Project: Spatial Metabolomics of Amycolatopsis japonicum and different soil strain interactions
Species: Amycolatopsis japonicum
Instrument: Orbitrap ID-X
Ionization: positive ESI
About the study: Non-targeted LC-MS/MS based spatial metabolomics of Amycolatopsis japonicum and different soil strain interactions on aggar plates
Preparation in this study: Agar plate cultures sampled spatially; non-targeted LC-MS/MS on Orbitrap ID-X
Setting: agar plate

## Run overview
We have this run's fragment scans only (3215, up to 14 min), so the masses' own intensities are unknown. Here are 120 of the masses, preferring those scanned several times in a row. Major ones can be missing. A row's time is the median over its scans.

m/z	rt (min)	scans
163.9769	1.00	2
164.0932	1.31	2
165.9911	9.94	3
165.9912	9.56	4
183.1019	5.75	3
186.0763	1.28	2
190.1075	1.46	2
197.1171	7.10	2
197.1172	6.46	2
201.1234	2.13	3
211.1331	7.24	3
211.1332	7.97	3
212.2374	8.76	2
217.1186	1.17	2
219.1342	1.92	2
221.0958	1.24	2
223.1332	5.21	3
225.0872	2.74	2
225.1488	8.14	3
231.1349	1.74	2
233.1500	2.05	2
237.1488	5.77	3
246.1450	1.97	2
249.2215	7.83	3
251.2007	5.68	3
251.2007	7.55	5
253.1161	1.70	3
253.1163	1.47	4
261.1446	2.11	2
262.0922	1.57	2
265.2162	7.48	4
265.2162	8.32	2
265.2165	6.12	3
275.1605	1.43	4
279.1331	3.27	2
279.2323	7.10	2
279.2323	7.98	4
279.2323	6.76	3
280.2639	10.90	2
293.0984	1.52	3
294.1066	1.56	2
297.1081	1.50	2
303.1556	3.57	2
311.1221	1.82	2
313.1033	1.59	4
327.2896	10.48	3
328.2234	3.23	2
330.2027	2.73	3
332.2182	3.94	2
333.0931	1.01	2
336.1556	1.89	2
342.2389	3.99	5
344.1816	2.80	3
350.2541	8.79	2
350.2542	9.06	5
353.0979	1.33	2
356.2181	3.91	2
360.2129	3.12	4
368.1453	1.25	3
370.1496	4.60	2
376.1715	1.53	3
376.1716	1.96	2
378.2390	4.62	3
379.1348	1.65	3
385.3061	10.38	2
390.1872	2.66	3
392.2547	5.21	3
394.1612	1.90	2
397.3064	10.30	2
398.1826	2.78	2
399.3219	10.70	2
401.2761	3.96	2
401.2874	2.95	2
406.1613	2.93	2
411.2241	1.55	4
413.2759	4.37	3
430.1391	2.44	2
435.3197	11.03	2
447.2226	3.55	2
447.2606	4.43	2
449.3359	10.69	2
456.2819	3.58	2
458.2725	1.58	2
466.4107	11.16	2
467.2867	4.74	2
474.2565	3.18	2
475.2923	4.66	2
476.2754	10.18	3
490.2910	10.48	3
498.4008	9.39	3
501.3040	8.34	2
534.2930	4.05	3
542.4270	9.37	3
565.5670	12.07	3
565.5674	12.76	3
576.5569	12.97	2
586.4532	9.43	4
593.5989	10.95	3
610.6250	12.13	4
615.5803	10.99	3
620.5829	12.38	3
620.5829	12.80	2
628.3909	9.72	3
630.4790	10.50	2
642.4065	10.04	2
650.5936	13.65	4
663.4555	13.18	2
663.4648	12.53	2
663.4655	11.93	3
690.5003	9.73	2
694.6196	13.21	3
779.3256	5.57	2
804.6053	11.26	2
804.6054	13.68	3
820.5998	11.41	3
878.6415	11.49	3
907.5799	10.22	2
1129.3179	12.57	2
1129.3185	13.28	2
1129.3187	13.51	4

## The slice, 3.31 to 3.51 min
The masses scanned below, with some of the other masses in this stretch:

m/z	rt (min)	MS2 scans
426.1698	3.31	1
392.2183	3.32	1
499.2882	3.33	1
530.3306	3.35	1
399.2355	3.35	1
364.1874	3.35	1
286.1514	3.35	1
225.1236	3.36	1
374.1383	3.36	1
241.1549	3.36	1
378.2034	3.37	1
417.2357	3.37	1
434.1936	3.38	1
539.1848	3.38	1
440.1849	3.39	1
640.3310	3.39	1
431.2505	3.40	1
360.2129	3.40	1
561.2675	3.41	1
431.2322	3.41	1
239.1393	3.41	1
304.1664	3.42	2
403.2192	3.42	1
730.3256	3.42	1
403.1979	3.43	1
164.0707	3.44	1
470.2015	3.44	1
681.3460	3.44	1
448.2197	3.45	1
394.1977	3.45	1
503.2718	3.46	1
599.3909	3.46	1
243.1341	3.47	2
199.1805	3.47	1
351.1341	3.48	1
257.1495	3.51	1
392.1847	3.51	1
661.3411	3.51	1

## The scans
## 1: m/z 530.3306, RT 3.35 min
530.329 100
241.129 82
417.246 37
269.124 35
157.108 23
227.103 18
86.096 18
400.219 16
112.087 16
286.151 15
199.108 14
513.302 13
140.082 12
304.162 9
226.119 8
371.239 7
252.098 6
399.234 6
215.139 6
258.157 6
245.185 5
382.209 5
C23H44N7O7+; most likely C23H43N7O7 as [M+H]+. No structure assigned.
Assigned peaks: 86.096 C5H12N+; 112.087 C5H10N3+; 140.082 C6H10N3O+; 157.108 C6H13N4O+; 199.108 C9H15N2O3+; 215.139 C10H19N2O3+; 226.119 C10H16N3O3+; 227.103 C10H15N2O4+; 241.129 C10H17N4O3+; 245.185 C12H25N2O3+; 252.098 C11H14N3O4+; 258.157 C10H20N5O3+; 269.124 C11H17N4O4+; 286.151 C11H20N5O4+; 304.162 C11H22N5O5+; 371.239 C16H31N6O4+; 382.209 C17H28N5O5+; 399.234 C17H31N6O5+; 400.219 C17H30N5O6+; 417.246 C17H33N6O6+; 513.302 C23H41N6O7+ loss of NH3; 530.329 precursor

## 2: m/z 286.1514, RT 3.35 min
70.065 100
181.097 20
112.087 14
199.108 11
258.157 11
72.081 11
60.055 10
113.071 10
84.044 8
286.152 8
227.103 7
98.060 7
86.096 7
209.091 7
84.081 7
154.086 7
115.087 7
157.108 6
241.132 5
Best ion formula, uncertain: C11H20N5O4+.
Assigned peaks: 70.065 C4H8N+; 72.081 C4H10N+; 84.044 C4H6NO+; 84.081 C5H10N+; 86.096 C5H12N+; 98.060 C5H8NO+; 112.087 C5H10N3+; 113.071 C5H9N2O+; 115.087 C5H11N2O+; 154.086 C8H12NO2+; 157.108 C6H13N4O+; 181.097 C9H13N2O2+; 199.108 C9H15N2O3+ loss of C2H5N3O; 209.091 C10H13N2O3+ loss of CH7N3O; 227.103 C10H15N2O4+ loss of CH5N3; 258.157 C10H20N5O3+ loss of CO; 286.152 precursor

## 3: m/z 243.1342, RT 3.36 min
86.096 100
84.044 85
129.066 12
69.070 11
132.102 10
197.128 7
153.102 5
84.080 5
Composition C11H19N2O4+; not identified further.
Assigned peaks: 69.070 C5H9+; 84.044 C4H6NO+; 84.080 C5H10N+; 86.096 C5H12N+; 129.066 C5H9N2O2+; 132.102 C6H14NO2+; 153.102 C8H13N2O+ loss of C3H6O3; 197.128 C10H17N2O2+ loss of CH2O2

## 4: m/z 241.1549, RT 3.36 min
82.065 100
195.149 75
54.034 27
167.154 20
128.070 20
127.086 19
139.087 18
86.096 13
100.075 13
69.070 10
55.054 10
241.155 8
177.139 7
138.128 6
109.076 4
C12H21N2O3+; most likely C12H20N2O3 as [M+H]+. No structure assigned.
Candidates for C12H20N2O3 [M+H]+, with the chance of each: CCC(C)C(NC(=O)C1=NCCCC1)C(=O)O (in silico) 0.13; CC(C)CC(NC(=O)C1=NCCCC1)C(=O)O (in silico) 0.05; CCC(C)C(NC(=O)C(C)=C1CNC1)C(=O)O 0.03; other 0.79
Assigned peaks: 54.034 C3H4N+; 55.054 C4H7+; 69.070 C5H9+; 82.065 C5H8N+; 86.096 C5H12N+; 100.075 C5H10NO+; 109.076 C6H9N2+; 127.086 C6H11N2O+; 128.070 C6H10NO2+; 138.128 C9H16N+; 139.087 C7H11N2O+; 167.154 C10H19N2+ loss of C2H2O3; 177.139 C11H17N2+ loss of CH2O2 + H2O; 195.149 C11H19N2O+ loss of CH2O2; 241.155 precursor

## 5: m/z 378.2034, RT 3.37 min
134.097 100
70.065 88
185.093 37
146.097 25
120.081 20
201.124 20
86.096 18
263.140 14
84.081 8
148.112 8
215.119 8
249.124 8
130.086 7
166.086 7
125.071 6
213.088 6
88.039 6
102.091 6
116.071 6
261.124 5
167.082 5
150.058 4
C19H28N3O5+; most likely C19H27N3O5 as [M+H]+. No structure assigned.
Candidates for C19H27N3O5 [M+H]+, with the chance of each: CNC(Cc1ccccc1)C(=O)NC(C(=O)N1CCCC1C(=O)O)C(C)O (in silico) 0.14; other 0.86
Assigned peaks: 70.065 C4H8N+; 84.081 C5H10N+; 86.096 C5H12N+; 88.039 C3H6NO2+; 102.091 C5H12NO+; 116.071 C5H10NO2+; 120.081 C8H10N+; 125.071 C6H9N2O+; 130.086 C6H12NO2+; 134.097 C9H12N+; 146.097 C10H12N+; 148.112 C10H14N+; 166.086 C9H12NO2+; 167.082 C8H11N2O2+; 185.093 C8H13N2O3+; 201.124 C9H17N2O3+; 213.088 C9H13N2O4+; 261.124 C14H17N2O3+; 263.140 C14H19N2O3+

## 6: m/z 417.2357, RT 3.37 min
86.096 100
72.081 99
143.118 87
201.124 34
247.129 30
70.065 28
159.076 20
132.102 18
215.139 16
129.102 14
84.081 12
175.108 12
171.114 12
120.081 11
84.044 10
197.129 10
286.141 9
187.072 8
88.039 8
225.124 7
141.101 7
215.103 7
C18H33N4O7+; most likely C18H32N4O7 as [M+H]+. No structure assigned.
Assigned peaks: 70.065 C4H8N+; 72.081 C4H10N+; 84.044 C4H6NO+; 84.081 C5H10N+; 86.096 C5H12N+; 88.039 C3H6NO2+; 120.081 C8H10N+; 129.102 C6H13N2O+; 132.102 C6H14NO2+; 141.101 C7H13N2O+; 143.118 C7H15N2O+; 159.076 C6H11N2O3+; 175.108 C7H15N2O3+; 187.072 C7H11N2O4+; 197.129 C10H17N2O2+; 201.124 C9H17N2O3+; 215.103 C9H15N2O4+; 215.139 C10H19N2O3+; 247.129 C10H19N2O5+

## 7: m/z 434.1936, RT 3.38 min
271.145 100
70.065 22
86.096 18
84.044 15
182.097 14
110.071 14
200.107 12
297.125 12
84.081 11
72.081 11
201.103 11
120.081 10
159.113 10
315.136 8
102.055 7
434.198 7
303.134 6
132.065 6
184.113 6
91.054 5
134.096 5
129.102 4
Low-mass fragments fit 159.113 C7H15N2O2+, 132.065 C5H10NO3+, 120.081 C8H10N+, 110.071 C5H8N3+, 102.055 C4H8NO2+, 86.096 C5H12N+, 84.081 C5H10N+, 84.044 C4H6NO+, 72.081 C4H10N+, 70.065 C4H8N+. Commonly read as 86.096 (leucine or isoleucine immonium), 84.044 (glutamate or glutamine fragment), 70.065 (proline immonium), though other structures fit. Formula: undetermined. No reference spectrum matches.

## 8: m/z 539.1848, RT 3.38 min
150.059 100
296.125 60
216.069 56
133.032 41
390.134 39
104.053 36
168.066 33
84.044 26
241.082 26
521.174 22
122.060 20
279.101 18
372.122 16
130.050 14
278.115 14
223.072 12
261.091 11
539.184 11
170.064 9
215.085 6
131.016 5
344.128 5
C20H35N4O9S2+; most likely C20H34N4O9S2 as [M+H]+. No structure assigned.
Candidates for C20H34N4O9S2 [M+H]+, with the chance of each: CSCCC(NC(=O)CCC(N)C(=O)NC(CCC(=O)NC(CCSC)C(=O)O)C(=O)O)C(=O)O (in silico) 0.20; other 0.80
Assigned peaks: 84.044 C4H6NO+; 104.053 C4H10NS+; 122.060 C7H8NO+; 130.050 C5H8NO3+; 131.016 C5H7O2S+; 133.032 C5H9O2S+; 150.059 C5H12NO2S+; 168.066 C8H10NO3+; 170.064 C8H12NOS+; 216.069 C9H14NO3S+; 223.072 C10H11N2O4+; 344.128 C14H22N3O5S+; 372.122 C15H22N3O6S+; 390.134 C15H24N3O7S+; 521.174 C20H33N4O8S2+ loss of H2O; 539.184 precursor

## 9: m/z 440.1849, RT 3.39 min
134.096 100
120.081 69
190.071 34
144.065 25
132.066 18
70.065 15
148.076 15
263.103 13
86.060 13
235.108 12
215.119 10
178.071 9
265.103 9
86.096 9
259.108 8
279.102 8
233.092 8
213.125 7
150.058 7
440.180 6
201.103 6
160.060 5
Low-mass fragments fit 144.065 C6H10NO3+, 134.096 C9H12N+, 132.066 C5H10NO3+, 120.081 C8H10N+, 86.096 C5H12N+, 86.060 C4H8NO+, 70.065 C4H8N+. Commonly read as 120.081 (phenylalanine immonium), though other structures fit. Formula: undetermined. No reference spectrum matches.

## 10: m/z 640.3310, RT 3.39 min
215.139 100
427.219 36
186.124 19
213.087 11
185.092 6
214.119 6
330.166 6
C28H46N7O10+; most likely C28H45N7O10 as [M+H]+. No structure assigned. Class: Peptidomimetics.
Candidates for C28H45N7O10 [M+H]+, with the chance of each: CC(C)C(NC(=O)C1CCCN1C(=O)C(CC(=O)O)NC(=O)C1CCCN1C(=O)C(NC(=O)C(N)CC(N)=O)C(C)C)C(=O)O (in silico) 0.14; other 0.86
Assigned peaks: 185.092 C8H13N2O3+; 186.124 C8H16N3O2+; 214.119 C9H16N3O3+; 215.139 C10H19N2O3+; 427.219 C19H31N4O7+

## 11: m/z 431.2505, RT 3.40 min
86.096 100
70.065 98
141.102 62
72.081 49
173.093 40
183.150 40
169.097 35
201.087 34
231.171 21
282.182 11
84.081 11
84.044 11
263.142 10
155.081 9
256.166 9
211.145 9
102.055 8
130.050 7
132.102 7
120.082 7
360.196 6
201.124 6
C19H35N4O7+; most likely C19H34N4O7 as [M+H]+. No structure assigned.
Assigned peaks: 70.065 C4H8N+; 72.081 C4H10N+; 84.044 C4H6NO+; 84.081 C5H10N+; 86.096 C5H12N+; 102.055 C4H8NO2+; 120.082 C8H10N+; 130.050 C5H8NO3+; 132.102 C6H14NO2+; 141.102 C7H13N2O+; 155.081 C7H11N2O2+; 169.097 C8H13N2O2+; 173.093 C7H13N2O3+; 183.150 C10H19N2O+; 201.087 C8H13N2O4+; 201.124 C9H17N2O3+; 211.145 C11H19N2O2+; 282.182 C14H24N3O3+

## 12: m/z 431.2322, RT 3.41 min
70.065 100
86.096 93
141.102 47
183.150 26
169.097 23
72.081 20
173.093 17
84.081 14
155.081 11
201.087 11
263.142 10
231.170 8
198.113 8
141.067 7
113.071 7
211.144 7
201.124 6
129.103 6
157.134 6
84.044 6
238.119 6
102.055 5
Best ion formula, uncertain: C19H35N4O5S+.
Assigned peaks: 70.065 C4H8N+; 72.081 C4H10N+; 84.044 C4H6NO+; 84.081 C5H10N+; 86.096 C5H12N+; 102.055 C4H8NO2+; 113.071 C5H9N2O+; 129.103 C6H13N2O+; 141.067 C6H9N2O2+; 141.102 C7H13N2O+; 155.081 C7H11N2O2+; 157.134 C8H17N2O+; 169.097 C8H13N2O2+; 173.093 C7H13N2O3+; 183.150 C10H19N2O+; 201.087 C8H13N2O4+; 201.124 C9H17N2O3+; 211.144 C11H19N2O2+; 231.170 C11H23N2O3+; 238.119 C11H16N3O3+; 263.142 C11H23N2O3S+

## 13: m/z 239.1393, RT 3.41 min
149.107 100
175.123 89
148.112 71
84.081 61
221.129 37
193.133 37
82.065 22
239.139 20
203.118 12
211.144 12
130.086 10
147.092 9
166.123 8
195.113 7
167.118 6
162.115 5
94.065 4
C12H19N2O3+; most likely C12H18N2O3 as [M+H]+. No structure assigned.
Assigned peaks: 82.065 C5H8N+; 84.081 C5H10N+; 94.065 C6H8N+; 130.086 C6H12NO2+; 147.092 C9H11N2+ loss of C3H8O3; 148.112 C10H14N+ loss of C2H5NO3; 149.107 C9H13N2+ loss of C3H6O3; 166.123 C10H16NO+ loss of C2H3NO2; 167.118 C9H15N2O+ loss of C3H4O2; 175.123 C11H15N2+ loss of CH2O2 + H2O; 193.133 C11H17N2O+ loss of CH2O2; 195.113 C10H15N2O2+ loss of C2H4O; 203.118 C12H15N2O+ loss of 2 H2O; 211.144 C11H19N2O2+ loss of CO; 221.129 C12H17N2O2+ loss of H2O; 239.139 precursor

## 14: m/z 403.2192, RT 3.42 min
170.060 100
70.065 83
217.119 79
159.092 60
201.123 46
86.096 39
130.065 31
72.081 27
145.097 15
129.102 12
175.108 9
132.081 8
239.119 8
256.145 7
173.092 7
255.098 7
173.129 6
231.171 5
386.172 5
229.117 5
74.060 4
Best ion formula, uncertain: C17H31N4O7+.
Assigned peaks: 70.065 C4H8N+; 72.081 C4H10N+; 74.060 C3H8NO+; 86.096 C5H12N+; 129.102 C6H13N2O+; 130.065 C9H8N+; 132.081 C9H10N+; 145.097 C6H13N2O2+; 159.092 C10H11N2+; 170.060 C11H8NO+; 173.092 C7H13N2O3+; 173.129 C8H17N2O2+; 175.108 C7H15N2O3+; 201.123 C9H17N2O3+; 217.119 C9H17N2O4+; 229.117 C10H17N2O4+; 239.119 C15H15N2O+; 255.098 C11H15N2O5+; 256.145 C15H18N3O+

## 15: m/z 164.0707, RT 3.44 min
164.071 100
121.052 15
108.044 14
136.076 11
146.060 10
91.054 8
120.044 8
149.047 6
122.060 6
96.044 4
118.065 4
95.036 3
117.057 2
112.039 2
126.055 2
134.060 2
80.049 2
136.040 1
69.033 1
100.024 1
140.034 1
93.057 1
Composition C9H10NO2+; not identified further.
Assigned peaks: 69.033 C4H5O+ loss of C5H5NO; 80.049 C5H6N+ loss of C4H4O2; 91.054 C7H7+ loss of C2H3NO2; 95.036 C5H5NO+•; 96.044 C5H6NO+ loss of C4H4O; 108.044 C6H6NO+ loss of C3H4O; 112.039 C5H6NO2+ loss of C4H4; 117.057 C8H7N+•; 118.065 C8H8N+ loss of CH2O2; 120.044 C7H6NO+ loss of C2H4O; 121.052 C7H7NO+•; 122.060 C7H8NO+ loss of C2H2O; 126.055 C6H8NO2+ loss of C3H2; 134.060 C8H8NO+ loss of CH2O; 136.040 C7H6NO2+ loss of C2H4; 136.076 C8H10NO+ loss of CO; 146.060 C9H8NO+ loss of H2O; 149.047 C8H7NO2+•; 164.071 precursor

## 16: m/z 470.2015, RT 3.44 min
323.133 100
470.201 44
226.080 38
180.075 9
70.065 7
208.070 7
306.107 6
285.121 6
C21H29N5NaO6+; most likely C21H29N5O6 as [M+Na]+. No structure assigned.
Candidates for C21H29N5O6 [M+Na]+, with the chance of each: CC(NC(=O)C(N)CC(N)=O)C(=O)N1CCCC1C(=O)NC(Cc1ccccc1)C(=O)O (in silico) 0.17; NCC(=O)NC(CCC(N)=O)C(=O)N1CCCC1C(=O)NC(Cc1ccccc1)C(=O)O 0.06; other 0.77
Assigned peaks: 70.065 C4H8N+; 180.075 C6H11N3NaO2+; 208.070 C7H11N3NaO3+; 226.080 C7H13N3NaO4+; 285.121 C14H18N2NaO3+; 323.133 C12H20N4NaO5+; 470.201 precursor

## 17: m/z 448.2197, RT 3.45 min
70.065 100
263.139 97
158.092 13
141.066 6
Appears at about the same time as scan 16, and the two masses fit one molecule, C21H29N5O6, as [M+Na]+ there and [M+H]+ here. That would make the ion C21H30N5O6+.
Candidates for C21H29N5O6 [M+H]+, with the chance of each: CC(NC(=O)C(N)CC(N)=O)C(=O)N1CCCC1C(=O)NC(Cc1ccccc1)C(=O)O (in silico) 0.13; NCC(=O)NC(CCC(N)=O)C(=O)N1CCCC1C(=O)NC(Cc1ccccc1)C(=O)O 0.10; other 0.77
Assigned peaks: 70.065 C4H8N+; 141.066 C6H9N2O2+; 158.092 C6H12N3O2+; 263.139 C14H19N2O3+

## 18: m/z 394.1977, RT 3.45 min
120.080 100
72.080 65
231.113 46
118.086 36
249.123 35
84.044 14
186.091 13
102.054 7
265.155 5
C19H28N3O6+; most likely C19H27N3O6 as [M+H]+. No structure assigned.
Candidates for C19H27N3O6 [M+H]+, with the chance of each: Glu-Phe-Val, CC(C)C(NC(=O)C(Cc1ccccc1)NC(=O)C(N)CCC(=O)O)C(=O)O 0.49; other 0.51
Assigned peaks: 72.080 C4H10N+; 84.044 C4H6NO+; 102.054 C4H8NO2+; 118.086 C5H12NO2+; 120.080 C8H10N+; 186.091 C12H12NO+; 231.113 C13H15N2O2+; 249.123 C13H17N2O3+; 265.155 C14H21N2O3+

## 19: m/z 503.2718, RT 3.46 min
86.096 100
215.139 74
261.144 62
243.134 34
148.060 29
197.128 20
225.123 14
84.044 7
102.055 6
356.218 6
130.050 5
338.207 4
C22H39N4O9+; most likely C22H38N4O9 as [M+H]+. No structure assigned.
Assigned peaks: 84.044 C4H6NO+; 86.096 C5H12N+; 102.055 C4H8NO2+; 130.050 C5H8NO3+; 148.060 C5H10NO4+; 197.128 C10H17N2O2+; 215.139 C10H19N2O3+; 225.123 C11H17N2O3+; 243.134 C11H19N2O4+; 261.144 C11H21N2O5+; 338.207 C17H28N3O4+; 356.218 C17H30N3O5+

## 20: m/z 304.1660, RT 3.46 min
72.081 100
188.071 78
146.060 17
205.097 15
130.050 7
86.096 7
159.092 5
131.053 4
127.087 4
C16H21N3O3, [M+H]+: Val-trp or an isomer (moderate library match). CC(C)C(N)C(=O)NC(Cc1c[nH]c2ccccc12)C(=O)O.
Assigned peaks: 72.081 C4H10N+; 86.096 C5H12N+; 127.087 C6H11N2O+; 146.060 C9H8NO+; 159.092 C10H11N2+; 188.071 C11H10NO2+; 205.097 C11H13N2O2+ loss of C5H9NO

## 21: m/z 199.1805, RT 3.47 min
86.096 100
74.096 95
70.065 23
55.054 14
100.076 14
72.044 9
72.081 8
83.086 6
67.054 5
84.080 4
Best ion formula, uncertain: C11H23N2O+. Possibly formed in the source.
Assigned peaks: 55.054 C4H7+; 67.054 C5H7+; 70.065 C4H8N+; 72.044 C3H6NO+; 72.081 C4H10N+; 74.096 C4H12N+; 83.086 C6H11+; 84.080 C5H10N+; 86.096 C5H12N+; 100.076 C5H10NO+ loss of C6H13N

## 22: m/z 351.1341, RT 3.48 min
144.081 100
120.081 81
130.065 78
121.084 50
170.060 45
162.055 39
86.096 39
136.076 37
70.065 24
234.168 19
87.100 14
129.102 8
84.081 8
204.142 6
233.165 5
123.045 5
Composition C20H19N2O4+; not identified further. This ion alone may not settle the call.
Assigned peaks: 70.065 C4H8N+; 84.081 C5H10N+; 120.081 C8H10N+; 123.045 C7H7O2+; 130.065 C9H8N+; 136.076 C8H10NO+; 144.081 C10H10N+; 162.055 C9H8NO2+; 170.060 C11H8NO+

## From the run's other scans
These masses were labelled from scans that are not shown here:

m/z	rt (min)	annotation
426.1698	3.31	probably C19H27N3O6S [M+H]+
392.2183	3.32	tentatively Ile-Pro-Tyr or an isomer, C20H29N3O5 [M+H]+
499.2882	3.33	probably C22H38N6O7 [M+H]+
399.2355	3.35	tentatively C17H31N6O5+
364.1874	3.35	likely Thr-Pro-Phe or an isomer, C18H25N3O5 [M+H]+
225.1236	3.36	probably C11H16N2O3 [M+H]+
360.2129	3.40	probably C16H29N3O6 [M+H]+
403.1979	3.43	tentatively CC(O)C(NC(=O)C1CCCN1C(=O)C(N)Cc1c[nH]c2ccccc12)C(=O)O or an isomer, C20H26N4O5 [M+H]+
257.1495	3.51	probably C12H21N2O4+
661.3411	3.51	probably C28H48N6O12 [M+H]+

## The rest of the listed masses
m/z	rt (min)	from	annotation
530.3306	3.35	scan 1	probably C23H43N7O7 [M+H]+
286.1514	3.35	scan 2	tentatively C11H20N5O4+
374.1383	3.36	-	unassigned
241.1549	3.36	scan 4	probably C12H20N2O3 [M+H]+
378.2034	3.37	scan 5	probably C19H27N3O5 [M+H]+
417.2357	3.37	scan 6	probably C18H32N4O7 [M+H]+
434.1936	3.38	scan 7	unassigned
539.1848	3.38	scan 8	probably C20H34N4O9S2 [M+H]+
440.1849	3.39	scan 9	unassigned
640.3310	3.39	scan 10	probably C28H45N7O10 [M+H]+
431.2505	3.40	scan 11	probably C19H34N4O7 [M+H]+
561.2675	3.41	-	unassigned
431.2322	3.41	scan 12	tentatively C19H35N4O5S+
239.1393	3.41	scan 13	probably C12H18N2O3 [M+H]+
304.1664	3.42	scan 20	tentatively Val-trp or an isomer, C16H21N3O3 [M+H]+
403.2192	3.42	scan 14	tentatively C17H31N4O7+
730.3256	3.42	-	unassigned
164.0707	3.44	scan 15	C9H10NO2+
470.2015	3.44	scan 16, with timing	probably [M+Na]+ of the molecule that gives 448.2197 (C21H29N5O6)
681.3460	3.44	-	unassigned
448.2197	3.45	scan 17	probably C21H29N5O6 [M+H]+
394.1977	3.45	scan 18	probably C19H27N3O6 [M+H]+
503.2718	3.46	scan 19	probably C22H38N4O9 [M+H]+
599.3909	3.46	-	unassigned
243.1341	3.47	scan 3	C11H19N2O4+
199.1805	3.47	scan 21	tentatively C11H23N2O+
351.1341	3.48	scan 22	probably C20H19N2O4+
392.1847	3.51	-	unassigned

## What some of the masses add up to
- At 3.45 min, 2 masses probably come from one molecule, C21H29N5O6: 448.2197 [M+H]+ and 470.2015 [M+Na]+.